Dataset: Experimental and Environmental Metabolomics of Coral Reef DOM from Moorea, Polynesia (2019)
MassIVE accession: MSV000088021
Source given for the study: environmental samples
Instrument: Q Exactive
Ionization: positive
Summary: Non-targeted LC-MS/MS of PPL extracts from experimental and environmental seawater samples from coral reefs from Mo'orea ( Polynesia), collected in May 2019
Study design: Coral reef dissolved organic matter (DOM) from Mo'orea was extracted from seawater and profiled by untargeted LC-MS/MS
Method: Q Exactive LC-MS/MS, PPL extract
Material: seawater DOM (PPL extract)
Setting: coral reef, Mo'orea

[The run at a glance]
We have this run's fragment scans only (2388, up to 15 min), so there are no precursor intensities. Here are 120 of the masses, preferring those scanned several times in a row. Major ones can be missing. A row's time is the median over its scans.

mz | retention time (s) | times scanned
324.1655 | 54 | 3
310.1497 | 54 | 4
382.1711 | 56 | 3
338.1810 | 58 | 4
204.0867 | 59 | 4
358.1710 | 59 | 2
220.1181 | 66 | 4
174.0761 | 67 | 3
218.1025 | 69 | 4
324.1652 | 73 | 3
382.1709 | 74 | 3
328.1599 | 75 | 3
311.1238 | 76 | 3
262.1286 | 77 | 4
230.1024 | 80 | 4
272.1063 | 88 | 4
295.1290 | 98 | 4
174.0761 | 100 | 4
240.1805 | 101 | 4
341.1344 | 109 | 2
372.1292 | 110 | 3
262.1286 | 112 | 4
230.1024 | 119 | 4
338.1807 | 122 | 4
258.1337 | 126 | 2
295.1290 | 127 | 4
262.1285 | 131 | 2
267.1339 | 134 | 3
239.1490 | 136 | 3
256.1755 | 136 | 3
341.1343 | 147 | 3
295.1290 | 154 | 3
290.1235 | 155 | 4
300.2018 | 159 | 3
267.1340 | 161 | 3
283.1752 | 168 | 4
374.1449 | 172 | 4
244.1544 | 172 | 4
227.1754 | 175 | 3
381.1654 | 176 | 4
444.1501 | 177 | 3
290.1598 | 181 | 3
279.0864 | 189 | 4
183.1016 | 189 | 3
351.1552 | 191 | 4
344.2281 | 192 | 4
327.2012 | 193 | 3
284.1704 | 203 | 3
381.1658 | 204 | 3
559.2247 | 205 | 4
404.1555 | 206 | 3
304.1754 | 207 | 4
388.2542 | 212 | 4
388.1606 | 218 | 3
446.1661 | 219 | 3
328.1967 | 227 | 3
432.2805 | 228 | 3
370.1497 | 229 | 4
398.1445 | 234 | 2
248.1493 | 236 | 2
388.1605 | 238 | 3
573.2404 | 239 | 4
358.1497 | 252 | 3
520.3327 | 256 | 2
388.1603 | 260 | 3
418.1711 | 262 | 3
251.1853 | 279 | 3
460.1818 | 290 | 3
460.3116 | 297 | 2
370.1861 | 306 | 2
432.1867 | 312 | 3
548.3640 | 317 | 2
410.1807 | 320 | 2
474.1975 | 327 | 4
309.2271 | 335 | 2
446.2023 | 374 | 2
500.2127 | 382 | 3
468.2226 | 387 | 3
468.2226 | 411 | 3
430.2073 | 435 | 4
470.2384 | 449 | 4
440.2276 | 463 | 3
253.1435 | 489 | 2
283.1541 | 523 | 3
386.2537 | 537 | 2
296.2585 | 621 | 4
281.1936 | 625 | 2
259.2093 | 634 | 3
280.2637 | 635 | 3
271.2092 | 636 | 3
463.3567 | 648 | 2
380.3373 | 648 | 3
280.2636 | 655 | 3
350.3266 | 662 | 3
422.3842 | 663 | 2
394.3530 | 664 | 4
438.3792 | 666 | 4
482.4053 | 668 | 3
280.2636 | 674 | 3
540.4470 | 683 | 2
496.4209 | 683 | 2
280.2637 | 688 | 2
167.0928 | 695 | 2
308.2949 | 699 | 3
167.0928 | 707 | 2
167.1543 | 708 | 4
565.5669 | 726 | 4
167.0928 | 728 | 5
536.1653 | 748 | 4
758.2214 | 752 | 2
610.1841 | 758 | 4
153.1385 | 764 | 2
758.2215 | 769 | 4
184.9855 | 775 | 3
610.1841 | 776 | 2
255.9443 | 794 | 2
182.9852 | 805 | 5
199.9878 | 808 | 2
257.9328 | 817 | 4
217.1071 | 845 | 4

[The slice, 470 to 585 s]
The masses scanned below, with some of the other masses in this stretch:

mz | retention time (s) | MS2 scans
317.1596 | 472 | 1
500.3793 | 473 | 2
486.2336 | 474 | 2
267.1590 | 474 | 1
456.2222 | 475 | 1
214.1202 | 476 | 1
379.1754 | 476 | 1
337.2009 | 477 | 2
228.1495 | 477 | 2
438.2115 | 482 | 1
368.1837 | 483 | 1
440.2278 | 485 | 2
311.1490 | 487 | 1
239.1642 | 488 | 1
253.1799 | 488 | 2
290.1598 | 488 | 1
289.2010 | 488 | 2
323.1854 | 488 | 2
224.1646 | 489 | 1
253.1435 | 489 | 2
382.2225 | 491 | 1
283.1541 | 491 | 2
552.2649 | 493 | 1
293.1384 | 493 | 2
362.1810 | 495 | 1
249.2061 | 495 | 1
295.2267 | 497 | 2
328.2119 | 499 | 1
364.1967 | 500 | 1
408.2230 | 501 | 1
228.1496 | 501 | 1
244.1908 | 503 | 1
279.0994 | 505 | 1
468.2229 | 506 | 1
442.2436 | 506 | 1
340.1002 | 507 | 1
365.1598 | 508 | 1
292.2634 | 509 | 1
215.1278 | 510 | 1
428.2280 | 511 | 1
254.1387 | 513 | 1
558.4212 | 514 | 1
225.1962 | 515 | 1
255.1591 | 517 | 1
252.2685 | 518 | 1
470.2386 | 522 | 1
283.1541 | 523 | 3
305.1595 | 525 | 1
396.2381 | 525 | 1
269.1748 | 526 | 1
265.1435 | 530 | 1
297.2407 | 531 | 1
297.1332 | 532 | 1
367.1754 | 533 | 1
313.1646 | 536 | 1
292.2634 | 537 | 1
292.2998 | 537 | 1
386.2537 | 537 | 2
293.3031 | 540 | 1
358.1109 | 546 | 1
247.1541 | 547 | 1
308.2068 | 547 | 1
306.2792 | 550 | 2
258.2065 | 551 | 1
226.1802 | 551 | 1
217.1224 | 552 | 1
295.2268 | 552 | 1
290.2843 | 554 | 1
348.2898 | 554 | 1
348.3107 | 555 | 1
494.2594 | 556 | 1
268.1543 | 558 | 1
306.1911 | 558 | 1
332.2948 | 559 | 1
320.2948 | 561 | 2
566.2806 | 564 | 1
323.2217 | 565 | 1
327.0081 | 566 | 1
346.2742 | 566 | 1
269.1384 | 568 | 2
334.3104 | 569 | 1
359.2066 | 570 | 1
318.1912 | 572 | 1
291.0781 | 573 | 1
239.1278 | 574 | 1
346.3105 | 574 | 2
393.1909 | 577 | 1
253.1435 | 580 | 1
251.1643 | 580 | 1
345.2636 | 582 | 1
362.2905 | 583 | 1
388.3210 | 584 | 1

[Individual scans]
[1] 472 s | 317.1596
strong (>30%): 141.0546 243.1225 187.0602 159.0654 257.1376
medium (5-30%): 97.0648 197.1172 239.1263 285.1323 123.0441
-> Ion C15H25O7+, likely [M+H]+ of C15H24O7; structure open. (p = 0.90).
Assigned peaks: m/z 97.0648 C6H9O+ | m/z 123.0441 C7H7O2+ | m/z 141.0546 C7H9O3+ | m/z 159.0654 C7H11O4+ | m/z 187.0602 C8H11O5+ | m/z 197.1172 C11H17O3+ | m/z 243.1225 C12H19O5+ | m/z 257.1376 C13H21O5+

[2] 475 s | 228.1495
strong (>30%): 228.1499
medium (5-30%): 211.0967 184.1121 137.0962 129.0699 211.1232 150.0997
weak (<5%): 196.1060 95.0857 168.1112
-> Composition C14H18N3+; not identified further. This scan alone may not settle the call.

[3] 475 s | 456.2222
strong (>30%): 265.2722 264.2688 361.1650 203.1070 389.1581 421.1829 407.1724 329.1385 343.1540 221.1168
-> Composition C22H34NO9+; not identified further. This scan alone may not settle the call. (p = 0.97).
Assigned peaks: m/z 203.1070 C13H15O2+ | m/z 221.1168 C13H17O3+ | m/z 329.1385 C19H21O5+ | m/z 343.1540 C20H23O5+ | m/z 361.1650 C20H25O6+

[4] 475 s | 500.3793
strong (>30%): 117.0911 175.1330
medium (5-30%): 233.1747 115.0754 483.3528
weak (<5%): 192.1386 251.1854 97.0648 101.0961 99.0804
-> [M+NH4]+ of C24H50O9, probably PPG (8), CC(O)COC(C)COC(C)COC(C)COC(C)COC(C)COC(C)COC(C)CO. (p = 0.75). Likely class: Organooxygen compounds.
Possible structures for C24H50O9 [M+NH4]+ (probability): PPG (8), CC(O)COC(C)COC(C)COC(C)COC(C)COC(C)COC(C)COC(C)CO (75%) | OCCCOCCCOCCCOCCCOCCCOCCCOCCCOCCCO (5%) | CC(O)COC(C)COC(C)COC(C)COCC(C)OCC(C)OCC(C)OCC(C)O (4%) | not listed (16%)
Assigned peaks: m/z 115.0754 C6H11O2+ | m/z 117.0911 C6H13O2+ | m/z 175.1330 C9H19O3+ | m/z 192.1386 C12H18NO+ | m/z 233.1747 C12H25O4+ | m/z 251.1854 C12H27O5+ | m/z 483.3528 C24H51O9+

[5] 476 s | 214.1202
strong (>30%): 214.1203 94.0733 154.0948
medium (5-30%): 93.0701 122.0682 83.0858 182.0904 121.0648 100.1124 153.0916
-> Tentative composition C12H17NNaO+. This scan alone may not settle the call.

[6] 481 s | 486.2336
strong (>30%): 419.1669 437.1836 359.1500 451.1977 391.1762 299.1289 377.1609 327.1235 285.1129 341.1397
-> Ion C23H36NO10+, likely [M+NH4]+ of C23H32O10; structure open. (p = 0.97).
Assigned peaks: m/z 359.1500 C20H23O6+ | m/z 377.1609 C20H25O7+ | m/z 391.1762 C21H27O7+ | m/z 451.1977 C23H31O9+

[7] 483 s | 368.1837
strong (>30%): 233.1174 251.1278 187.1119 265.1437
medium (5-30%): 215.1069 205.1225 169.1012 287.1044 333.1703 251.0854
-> Reads as calcium adduct ion (CaC14H31N3O4Na+). (p = 0.53)

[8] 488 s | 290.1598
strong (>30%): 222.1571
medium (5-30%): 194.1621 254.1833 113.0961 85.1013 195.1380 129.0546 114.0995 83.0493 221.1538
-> Composition C13H24NO6+; not identified further. This scan alone may not settle the call. Some main peaks are unassigned, so the spectrum may be mixed.

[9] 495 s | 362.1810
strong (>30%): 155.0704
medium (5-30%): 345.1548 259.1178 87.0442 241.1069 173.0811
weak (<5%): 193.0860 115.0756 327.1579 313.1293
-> Tentatively CC1CC(=O)OC(C)CC(=O)OC(C)CC(=O)OC(C)CC(=O)O1 (C16H24O8, [M+NH4]+). (p = 0.52).
Possible structures for C16H24O8 [M+NH4]+ (probability): CC1CC(=O)OC(C)CC(=O)OC(C)CC(=O)OC(C)CC(=O)O1 (52%) | not listed (48%)
Assigned peaks: m/z 87.0442 C4H7O2+ | m/z 155.0704 C8H11O3+ | m/z 173.0811 C8H13O4+ | m/z 241.1069 C12H17O5+ | m/z 259.1178 C12H19O6+ | m/z 345.1548 C16H25O8+

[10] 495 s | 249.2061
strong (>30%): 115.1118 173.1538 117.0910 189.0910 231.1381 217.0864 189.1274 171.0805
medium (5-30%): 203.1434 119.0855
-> Tentative composition C13H29O4+. This scan alone may not settle the call.

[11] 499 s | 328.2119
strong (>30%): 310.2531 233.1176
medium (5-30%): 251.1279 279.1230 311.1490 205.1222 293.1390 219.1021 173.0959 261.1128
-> Ion C17H30NO5+, likely [M+NH4]+ of C17H26O5; structure open. (p = 0.97).
Assigned peaks: m/z 173.0959 C12H13O+ | m/z 233.1176 C14H17O3+ | m/z 251.1279 C14H19O4+

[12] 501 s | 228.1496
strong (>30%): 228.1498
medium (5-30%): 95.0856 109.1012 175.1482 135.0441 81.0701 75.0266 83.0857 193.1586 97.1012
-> Tentative composition C14H18N3+. (p = 0.76).
Assigned peaks: m/z 81.0701 C6H9+ | m/z 83.0857 C6H11+ | m/z 95.0856 C7H11+ | m/z 97.1012 C7H13+ | m/z 109.1012 C8H13+ | m/z 228.1498 C14H18N3+ precursor

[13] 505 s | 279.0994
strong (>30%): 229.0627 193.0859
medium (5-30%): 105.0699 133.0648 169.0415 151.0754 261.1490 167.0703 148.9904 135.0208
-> Tentative composition C12H20ClO5+. (p = 0.53).
Assigned peaks: m/z 105.0699 C8H9+ | m/z 133.0648 C9H9O+ | m/z 135.0208 C5H8ClO2+ | m/z 151.0754 C9H11O2+ | m/z 167.0703 C9H11O3+ | m/z 169.0415 C9H10ClO+ | m/z 193.0859 C11H13O3+ | m/z 229.0627 C11H14ClO3+

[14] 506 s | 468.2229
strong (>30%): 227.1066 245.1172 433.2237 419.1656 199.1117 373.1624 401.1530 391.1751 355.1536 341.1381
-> Tentative composition C23H34NO9+. (p = 0.62).
Assigned peaks: m/z 199.1117 C14H15O+ | m/z 227.1066 C15H15O2+ | m/z 245.1172 C15H17O3+ | m/z 341.1381 C20H21O5+ | m/z 355.1536 C21H23O5+ | m/z 391.1751 C21H27O7+

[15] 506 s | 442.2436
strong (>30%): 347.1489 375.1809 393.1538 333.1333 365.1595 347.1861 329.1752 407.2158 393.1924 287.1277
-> Ion C22H36NO8+, likely [M+NH4]+ of C22H32O8; structure open.

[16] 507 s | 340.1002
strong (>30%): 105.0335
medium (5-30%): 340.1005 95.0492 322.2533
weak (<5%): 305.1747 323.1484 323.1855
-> Tentative composition C19H18NO3S+. (p = 0.74).
Assigned peaks: m/z 95.0492 C6H7O+ | m/z 105.0335 C7H5O+ | m/z 340.1005 C19H18NO3S+ precursor

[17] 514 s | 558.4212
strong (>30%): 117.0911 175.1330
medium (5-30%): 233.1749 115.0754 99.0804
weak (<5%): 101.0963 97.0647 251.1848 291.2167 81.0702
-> Tentatively PPG (9), CC(O)COC(C)COC(C)COC(C)COC(C)COC(C)COC(C)COC(C)COC(C)CO (C27H56O10, [M+NH4]+). (p = 0.65). Likely class: Organooxygen compounds.
Possible structures for C27H56O10 [M+NH4]+ (probability): PPG (9), CC(O)COC(C)COC(C)COC(C)COC(C)COC(C)COC(C)COC(C)COC(C)CO (65%) | not listed (35%)
Assigned peaks: m/z 99.0804 C6H11O+ | m/z 115.0754 C6H11O2+ | m/z 117.0911 C6H13O2+ | m/z 175.1330 C9H19O3+ | m/z 233.1749 C12H25O4+

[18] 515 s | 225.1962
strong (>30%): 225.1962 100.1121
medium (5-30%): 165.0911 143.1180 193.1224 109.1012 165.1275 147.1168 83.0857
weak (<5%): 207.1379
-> [M+H]+ of C13H24N2O, probably Dicyclohexylurea, O=C(NC1CCCCC1)NC1CCCCC1. (p = 0.70).
Possible structures for C13H24N2O [M+H]+ (probability): Dicyclohexylurea, O=C(NC1CCCCC1)NC1CCCCC1 (70%) | not listed (30%)
Assigned peaks: m/z 83.0857 C6H11+ (*C1CCCCC1) | m/z 100.1121 C6H14N+ (*NC1CCCCC1) | m/z 109.1012 C8H13+ | m/z 143.1180 C7H15N2O+ (*NC(=O)NC1CCCCC1) | m/z 147.1168 C11H15+ | m/z 165.1275 C11H17O+ | m/z 225.1962 C13H25N2O+ precursor

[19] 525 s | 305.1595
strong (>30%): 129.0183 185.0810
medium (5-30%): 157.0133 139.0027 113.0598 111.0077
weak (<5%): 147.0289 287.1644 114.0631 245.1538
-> [M+H]+ of C14H24O7; a weak lead is 1,3-Dibutyl citrate, CCCCOC(=O)CC(O)(CC(=O)OCCCC)C(=O)O or something close to it. (p = 0.51). Likely class: Carboxylic acids and derivatives.
Assigned peaks: m/z 111.0077 C5H3O3+ | m/z 113.0598 C6H9O2+ | m/z 129.0183 C5H5O4+ | m/z 147.0289 C5H7O5+ | m/z 157.0133 C6H5O5+ | m/z 185.0810 C9H13O4+

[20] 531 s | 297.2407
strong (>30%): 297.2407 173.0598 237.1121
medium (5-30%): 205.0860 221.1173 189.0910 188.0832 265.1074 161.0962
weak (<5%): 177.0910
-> Not annotated.

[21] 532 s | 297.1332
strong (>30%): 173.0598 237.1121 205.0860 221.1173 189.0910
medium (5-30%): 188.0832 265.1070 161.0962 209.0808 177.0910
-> Ion C15H21O6+, likely [M+H]+ of C15H20O6; structure open. (p = 0.90).
Assigned peaks: m/z 161.0962 C11H13O+ | m/z 177.0910 C11H13O2+ | m/z 188.0832 C12H12O2+• | m/z 189.0910 C12H13O2+ | m/z 205.0860 C12H13O3+ | m/z 209.0808 C11H13O4+ | m/z 221.1173 C13H17O3+ | m/z 237.1121 C13H17O4+ | m/z 265.1070 C14H17O5+

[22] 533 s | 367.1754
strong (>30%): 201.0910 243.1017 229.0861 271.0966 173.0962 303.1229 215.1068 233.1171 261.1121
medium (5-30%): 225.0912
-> Ion C19H27O7+, likely [M+H]+ of C19H26O7; structure open. (p = 0.86).
Assigned peaks: m/z 173.0962 C12H13O+ | m/z 201.0910 C13H13O2+ | m/z 215.1068 C14H15O2+ | m/z 233.1171 C14H17O3+ | m/z 261.1121 C15H17O4+ | m/z 271.0966 C16H15O4+ | m/z 303.1229 C17H19O5+

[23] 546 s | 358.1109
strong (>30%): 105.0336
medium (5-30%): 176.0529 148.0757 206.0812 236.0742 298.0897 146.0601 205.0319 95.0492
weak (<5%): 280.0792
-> Ion C19H20NO4S+, likely [M+H]+ of C19H19NO4S; structure open. (p = 0.98).
Possible structures for C19H19NO4S [M+H]+ (probability): COC(=O)C(CSCC(=O)c1ccccc1)NC(=O)c1ccccc1 (in silico) (10%) | not listed (90%)
Assigned peaks: m/z 95.0492 C6H7O+ | m/z 105.0336 C7H5O+ | m/z 146.0601 C9H8NO+ | m/z 148.0757 C9H10NO+ | m/z 176.0529 C10H10NS+ | m/z 205.0319 C11H9O2S+ | m/z 206.0812 C11H12NO3+ | m/z 236.0742 C12H14NO2S+ | m/z 280.0792 C17H14NOS+ | m/z 298.0897 C17H16NO2S+

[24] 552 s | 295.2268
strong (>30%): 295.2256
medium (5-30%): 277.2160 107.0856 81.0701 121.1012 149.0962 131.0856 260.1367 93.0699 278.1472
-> Composition C18H31O3+; not identified further. (p = 1.00).
Assigned peaks: m/z 81.0701 C6H9+ | m/z 93.0699 C7H9+ | m/z 107.0856 C8H11+ | m/z 121.1012 C9H13+ | m/z 131.0856 C10H11+ | m/z 149.0962 C10H13O+ | m/z 277.2160 C18H29O2+ | m/z 295.2256 C18H31O3+ precursor

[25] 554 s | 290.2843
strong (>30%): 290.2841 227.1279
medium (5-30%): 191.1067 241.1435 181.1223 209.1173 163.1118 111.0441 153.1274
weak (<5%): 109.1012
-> Composition C20H36N+; not identified further. This scan alone may not settle the call. Some main peaks are unassigned, so the spectrum may be mixed.

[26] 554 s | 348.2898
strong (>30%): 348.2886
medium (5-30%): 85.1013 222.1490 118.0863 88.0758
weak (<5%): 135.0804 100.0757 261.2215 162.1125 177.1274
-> Composition C22H38NO2+; not identified further. (p = 1.00). Likely class: Benzene and substituted derivatives.
Assigned peaks: m/z 85.1013 C6H13+ | m/z 88.0758 C4H10NO+ | m/z 100.0757 C5H10NO+ | m/z 118.0863 C5H12NO2+ | m/z 135.0804 C9H11O+ | m/z 177.1274 C12H17O+ | m/z 222.1490 C13H20NO2+ | m/z 261.2215 C18H29O+ | m/z 348.2886 C22H38NO2+ precursor

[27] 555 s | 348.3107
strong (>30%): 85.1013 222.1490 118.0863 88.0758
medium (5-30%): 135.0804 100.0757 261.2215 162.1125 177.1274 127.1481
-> Ion C19H42NO4+, likely [M+H]+ of C19H41NO4; structure open. (p = 0.88).
Possible structures for C19H41NO4 [M+H]+ (probability): 1-[bis(2-hydroxyethyl)amino]-3-dodecoxypropan-2-ol, CCCCCCCCCCCCOCC(O)CN(CCO)CCO (27%) | not listed (73%)
Assigned peaks: m/z 85.1013 C6H13+ | m/z 88.0758 C4H10NO+ | m/z 100.0757 C5H10NO+ | m/z 118.0863 C5H12NO2+ | m/z 127.1481 C9H19+ | m/z 135.0804 C9H11O+ | m/z 162.1125 C7H16NO3+ | m/z 177.1274 C12H17O+

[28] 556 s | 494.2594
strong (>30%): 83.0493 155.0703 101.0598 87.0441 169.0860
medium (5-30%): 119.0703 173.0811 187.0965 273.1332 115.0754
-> Ion C22H40NO11+, likely [M+NH4]+ of C22H36O11; structure open. (p = 0.97). Likely class: Carboxylic acids and derivatives.
Assigned peaks: m/z 83.0493 C5H7O+ | m/z 87.0441 C4H7O2+ | m/z 101.0598 C5H9O2+ | m/z 115.0754 C6H11O2+ | m/z 119.0703 C5H11O3+ | m/z 155.0703 C8H11O3+ | m/z 169.0860 C9H13O3+ | m/z 173.0811 C8H13O4+ | m/z 187.0965 C9H15O4+ | m/z 273.1332 C13H21O6+

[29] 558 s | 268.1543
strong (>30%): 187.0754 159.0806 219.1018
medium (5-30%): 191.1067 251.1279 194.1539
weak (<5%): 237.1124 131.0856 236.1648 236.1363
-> Composition C14H22NO4+; not identified further. (p = 1.00).
Assigned peaks: m/z 159.0806 C11H11O+ | m/z 187.0754 C12H11O2+ | m/z 191.1067 C12H15O2+ | m/z 194.1539 C12H20NO+ | m/z 219.1018 C13H15O3+ | m/z 251.1279 C14H19O4+

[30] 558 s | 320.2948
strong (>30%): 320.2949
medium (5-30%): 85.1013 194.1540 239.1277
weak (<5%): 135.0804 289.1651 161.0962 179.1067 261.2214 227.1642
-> [M]+ of C21H38NO; a weak lead is benzyl-(2-hydroxydodecyl)-dimethylazanium, CCCCCCCCCCC(O)C[N+](C)(C)Cc1ccccc1 or something close to it. This scan alone may not settle the call. (p = 0.57).
Assigned peaks: m/z 85.1013 C6H13+ | m/z 135.0804 C9H11O+ | m/z 161.0962 C11H13O+ | m/z 194.1540 C12H20NO+ | m/z 261.2214 C18H29O+ | m/z 320.2949 C21H38NO+ precursor

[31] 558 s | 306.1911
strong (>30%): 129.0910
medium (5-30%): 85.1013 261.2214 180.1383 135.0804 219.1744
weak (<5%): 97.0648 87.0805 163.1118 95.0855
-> Ion C14H28NO6+, likely [M+NH4]+ of C14H24O6; structure open. (p = 0.99).
Assigned peaks: m/z 85.1013 C6H13+ | m/z 87.0805 C5H11O+ | m/z 97.0648 C6H9O+ | m/z 129.0910 C7H13O2+ | m/z 135.0804 C9H11O+ | m/z 163.1118 C11H15O+ | m/z 180.1383 C11H18NO+

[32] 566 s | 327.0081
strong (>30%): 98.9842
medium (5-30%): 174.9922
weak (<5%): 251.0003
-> Tentative composition C9H19Cl3O4P+. (p = 0.80).
Possible structures for C9H18Cl3O4P [M+H]+ (probability): Tris(2-chloropropyl) phosphate, CC(Cl)COP(=O)(OCC(C)Cl)OCC(C)Cl (39%) | Tris(1-chloro-2-propyl)phosphate, CC(CCl)OP(=O)(OC(C)CCl)OC(C)CCl (17%) | bis(1-chloropropan-2-yl) 2-chloropropyl phosphate, CC(Cl)COP(=O)(OC(C)CCl)OC(C)CCl (6%) | 1-chloropropan-2-yl bis(2-chloropropyl) phosphate, CC(Cl)COP(=O)(OCC(C)Cl)OC(C)CCl (4%) | Tris(3-chloropropyl) phosphate, O=P(OCCCCl)(OCCCCl)OCCCCl (4%) | not listed (30%)

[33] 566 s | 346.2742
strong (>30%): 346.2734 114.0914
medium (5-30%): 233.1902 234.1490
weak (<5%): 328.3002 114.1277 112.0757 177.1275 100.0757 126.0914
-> Composition C22H36NO2+; not identified further. (p = 0.98).
Assigned peaks: m/z 100.0757 C5H10NO+ | m/z 112.0757 C6H10NO+ | m/z 114.0914 C6H12NO+ | m/z 114.1277 C7H16N+ | m/z 126.0914 C7H12NO+ | m/z 177.1275 C12H17O+ | m/z 233.1902 C16H25O+ | m/z 234.1490 C14H20NO2+ | m/z 346.2734 C22H36NO2+ precursor

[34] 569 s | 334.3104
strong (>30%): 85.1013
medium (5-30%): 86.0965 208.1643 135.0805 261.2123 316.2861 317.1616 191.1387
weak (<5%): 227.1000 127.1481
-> Tentative composition C22H40NO+. (p = 0.82).
Assigned peaks: m/z 85.1013 C6H13+ | m/z 86.0965 C5H12N+ | m/z 127.1481 C9H19+ | m/z 135.0805 C9H11O+

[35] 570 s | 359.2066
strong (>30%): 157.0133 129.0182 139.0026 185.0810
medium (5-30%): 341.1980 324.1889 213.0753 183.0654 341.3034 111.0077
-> Ion C18H31O7+, likely [M+H]+ of C18H30O7; structure open. (p = 0.89). Likely class: Carboxylic acids and derivatives.
Assigned peaks: m/z 111.0077 C5H3O3+ | m/z 129.0182 C5H5O4+ | m/z 157.0133 C6H5O5+ | m/z 183.0654 C9H11O4+ | m/z 185.0810 C9H13O4+ | m/z 213.0753 C10H13O5+

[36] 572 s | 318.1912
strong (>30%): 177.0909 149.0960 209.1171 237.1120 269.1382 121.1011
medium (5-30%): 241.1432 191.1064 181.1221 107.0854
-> Ion C15H28NO6+, likely [M+NH4]+ of C15H24O6; structure open. (p = 1.00).
Assigned peaks: m/z 107.0854 C8H11+ | m/z 121.1011 C9H13+ | m/z 149.0960 C10H13O+ | m/z 181.1221 C11H17O2+ | m/z 191.1064 C12H15O2+ | m/z 209.1171 C12H17O3+ | m/z 237.1120 C13H17O4+ | m/z 241.1432 C13H21O4+ | m/z 269.1382 C14H21O5+

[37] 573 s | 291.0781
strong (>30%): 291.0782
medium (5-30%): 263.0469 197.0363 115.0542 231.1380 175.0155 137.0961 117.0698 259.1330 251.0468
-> Likely metal adduct ion. (p = 0.52)

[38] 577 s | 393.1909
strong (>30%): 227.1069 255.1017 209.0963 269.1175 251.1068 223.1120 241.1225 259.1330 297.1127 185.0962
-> Ion C21H29O7+, likely [M+H]+ of C21H28O7; structure open. (p = 0.86).
Assigned peaks: m/z 185.0962 C13H13O+ | m/z 209.0963 C15H13O+ | m/z 227.1069 C15H15O2+ | m/z 241.1225 C16H17O2+ | m/z 259.1330 C16H19O3+ | m/z 297.1127 C18H17O4+

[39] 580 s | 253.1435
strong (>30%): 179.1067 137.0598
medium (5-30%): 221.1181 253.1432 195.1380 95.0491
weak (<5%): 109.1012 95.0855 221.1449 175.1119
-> Ion C14H21O4+, likely [M+H]+ of C14H20O4; structure open. (p = 0.89).
Assigned peaks: m/z 95.0491 C6H7O+ | m/z 137.0598 C8H9O2+ | m/z 179.1067 C11H15O2+ | m/z 195.1380 C12H19O2+ | m/z 221.1181 C13H17O3+ | m/z 253.1432 C14H21O4+ precursor

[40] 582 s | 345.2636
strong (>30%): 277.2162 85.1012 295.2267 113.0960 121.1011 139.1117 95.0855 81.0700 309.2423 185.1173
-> A weak lead: FA 18:1;O3 methyl ester, C19H36O5, [M+H]+. (p = 0.54).
Assigned peaks: m/z 81.0700 C6H9+ | m/z 85.1012 C6H13+ | m/z 95.0855 C7H11+ | m/z 113.0960 C7H13O+ | m/z 121.1011 C9H13+ | m/z 139.1117 C9H15O+ | m/z 185.1173 C10H17O3+ | m/z 277.2162 C18H29O2+ | m/z 295.2267 C18H31O3+ | m/z 309.2423 C19H33O3+

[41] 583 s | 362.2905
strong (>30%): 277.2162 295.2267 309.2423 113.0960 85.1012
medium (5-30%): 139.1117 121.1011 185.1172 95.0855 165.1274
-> Comes out with scan 40, and together they fit one molecule, C19H36O5, as [M+H]+ there and [M+NH4]+ here. Going by this scan only: Formula candidates: C19H40NO5+ 0.84. Assuming C19H40NO5+: fragments: 309.2423 C19H33O3+, 295.2267 C18H31O3+, 277.2162 C18H29O2+, 185.1172 C10H17O3+, 165.1274 C11H17O+, 139.1117 C9H15O+, 121.1011 C9H13+, 113.0960 C7H13O+, 95.0855 C7H11+, 85.1012 C6H13+.

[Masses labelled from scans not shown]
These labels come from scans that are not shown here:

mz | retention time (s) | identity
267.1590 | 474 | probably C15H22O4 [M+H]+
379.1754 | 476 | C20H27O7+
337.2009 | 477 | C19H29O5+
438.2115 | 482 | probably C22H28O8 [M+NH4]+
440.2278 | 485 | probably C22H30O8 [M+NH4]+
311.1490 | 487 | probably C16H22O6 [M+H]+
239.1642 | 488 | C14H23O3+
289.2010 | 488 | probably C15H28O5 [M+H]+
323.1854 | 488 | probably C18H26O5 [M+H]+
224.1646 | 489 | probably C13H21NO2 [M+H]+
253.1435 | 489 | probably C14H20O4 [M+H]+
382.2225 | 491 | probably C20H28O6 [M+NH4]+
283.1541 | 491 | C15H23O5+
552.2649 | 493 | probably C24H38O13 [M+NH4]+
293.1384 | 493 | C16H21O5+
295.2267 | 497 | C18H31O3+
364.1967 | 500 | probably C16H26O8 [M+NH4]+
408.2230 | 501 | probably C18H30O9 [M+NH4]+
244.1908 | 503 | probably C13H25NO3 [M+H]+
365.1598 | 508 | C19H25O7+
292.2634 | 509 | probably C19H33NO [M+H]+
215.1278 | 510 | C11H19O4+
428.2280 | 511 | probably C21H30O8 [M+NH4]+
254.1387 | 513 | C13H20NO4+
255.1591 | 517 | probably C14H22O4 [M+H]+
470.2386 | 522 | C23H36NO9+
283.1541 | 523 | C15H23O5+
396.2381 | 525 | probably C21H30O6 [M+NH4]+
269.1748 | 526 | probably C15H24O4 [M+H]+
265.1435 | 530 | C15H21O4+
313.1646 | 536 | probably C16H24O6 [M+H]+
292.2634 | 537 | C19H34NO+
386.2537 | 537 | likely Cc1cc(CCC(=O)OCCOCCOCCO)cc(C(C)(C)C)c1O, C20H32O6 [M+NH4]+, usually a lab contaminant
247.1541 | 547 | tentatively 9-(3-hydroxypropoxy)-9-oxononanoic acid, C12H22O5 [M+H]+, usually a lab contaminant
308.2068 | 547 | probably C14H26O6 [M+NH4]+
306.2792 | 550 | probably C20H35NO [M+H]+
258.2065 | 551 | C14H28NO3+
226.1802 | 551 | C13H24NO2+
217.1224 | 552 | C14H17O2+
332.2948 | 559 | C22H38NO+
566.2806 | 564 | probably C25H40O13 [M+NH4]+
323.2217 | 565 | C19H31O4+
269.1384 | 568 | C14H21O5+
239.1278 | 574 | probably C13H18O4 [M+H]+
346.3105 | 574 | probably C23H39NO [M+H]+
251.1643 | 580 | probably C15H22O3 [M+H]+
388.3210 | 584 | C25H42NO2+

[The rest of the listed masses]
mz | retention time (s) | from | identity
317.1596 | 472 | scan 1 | probably C15H24O7 [M+H]+
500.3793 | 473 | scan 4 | likely PPG (8), C24H50O9 [M+NH4]+, usually a lab contaminant
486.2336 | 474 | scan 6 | probably C23H32O10 [M+NH4]+
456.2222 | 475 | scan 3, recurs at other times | probably C22H34NO9+ (perhaps background, or a peak's tail)
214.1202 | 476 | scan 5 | tentatively C12H17NNaO+
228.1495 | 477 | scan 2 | probably C14H18N3+
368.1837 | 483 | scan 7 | probably a calcium adduct ion
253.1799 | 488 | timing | probably [M+H-2H2O]+ of the molecule that gives 289.2010 (C15H28O5)
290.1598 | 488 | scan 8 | probably C13H24NO6+ (the spectrum may be mixed)
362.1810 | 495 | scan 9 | tentatively CC1CC(=O)OC(C)CC(=O)OC(C)CC(=O)OC(C)CC(=O)O1, C16H24O8 [M+NH4]+
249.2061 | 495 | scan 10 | tentatively C13H29O4+
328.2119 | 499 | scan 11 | probably C17H26O5 [M+NH4]+
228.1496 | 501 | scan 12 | tentatively C14H18N3+
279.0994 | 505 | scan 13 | tentatively C12H20ClO5+
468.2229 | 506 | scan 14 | tentatively C23H34NO9+
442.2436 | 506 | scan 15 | probably C22H32O8 [M+NH4]+
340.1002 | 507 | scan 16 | tentatively C19H18NO3S+
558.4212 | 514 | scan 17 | tentatively PPG (9), C27H56O10 [M+NH4]+, usually a lab contaminant
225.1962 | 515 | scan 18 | likely Dicyclohexylurea, C13H24N2O [M+H]+, usually a lab contaminant
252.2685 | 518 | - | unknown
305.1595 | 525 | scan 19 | tentatively 1,3-Dibutyl citrate or an isomer, C14H24O7 [M+H]+, usually a lab contaminant
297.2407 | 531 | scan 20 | unknown
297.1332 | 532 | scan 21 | probably C15H20O6 [M+H]+
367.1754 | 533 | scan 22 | probably C19H26O7 [M+H]+
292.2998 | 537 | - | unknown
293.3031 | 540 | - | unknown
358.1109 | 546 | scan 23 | probably C19H19NO4S [M+H]+
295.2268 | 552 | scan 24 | C18H31O3+
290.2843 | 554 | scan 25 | probably C20H36N+ (the spectrum may be mixed)
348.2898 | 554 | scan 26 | C22H38NO2+
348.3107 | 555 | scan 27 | probably C19H41NO4 [M+H]+
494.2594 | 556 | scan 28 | probably C22H36O11 [M+NH4]+
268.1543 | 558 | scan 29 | C14H22NO4+
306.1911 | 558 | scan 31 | probably C14H24O6 [M+NH4]+
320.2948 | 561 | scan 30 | tentatively benzyl-(2-hydroxydodecyl)-dimethylazanium or an isomer, C21H38NO [M]+, usually a lab contaminant
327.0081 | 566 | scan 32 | tentatively C9H19Cl3O4P+
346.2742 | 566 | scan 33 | C22H36NO2+
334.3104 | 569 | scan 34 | tentatively C22H40NO+
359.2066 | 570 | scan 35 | probably C18H30O7 [M+H]+
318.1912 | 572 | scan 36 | probably C15H24O6 [M+NH4]+
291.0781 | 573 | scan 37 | probably a metal adduct ion
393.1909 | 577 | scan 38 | probably C21H28O7 [M+H]+
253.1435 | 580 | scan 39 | probably C14H20O4 [M+H]+
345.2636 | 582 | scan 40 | tentatively FA 18:1;O3 methyl ester, C19H36O5 [M+H]+
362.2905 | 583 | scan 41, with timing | probably [M+NH4]+ of the molecule that gives 345.2636 (tentatively FA 18:1;O3 methyl ester)

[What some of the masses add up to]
- At 488 s, 2 masses probably come from one molecule, C15H28O5: 289.2010 [M+H]+ and 253.1799 [M+H-2H2O]+.
- At 582 s, 2 masses probably come from one molecule, tentatively FA 18:1;O3 methyl ester (C19H36O5): 345.2636 [M+H]+ and 362.2905 [M+NH4]+.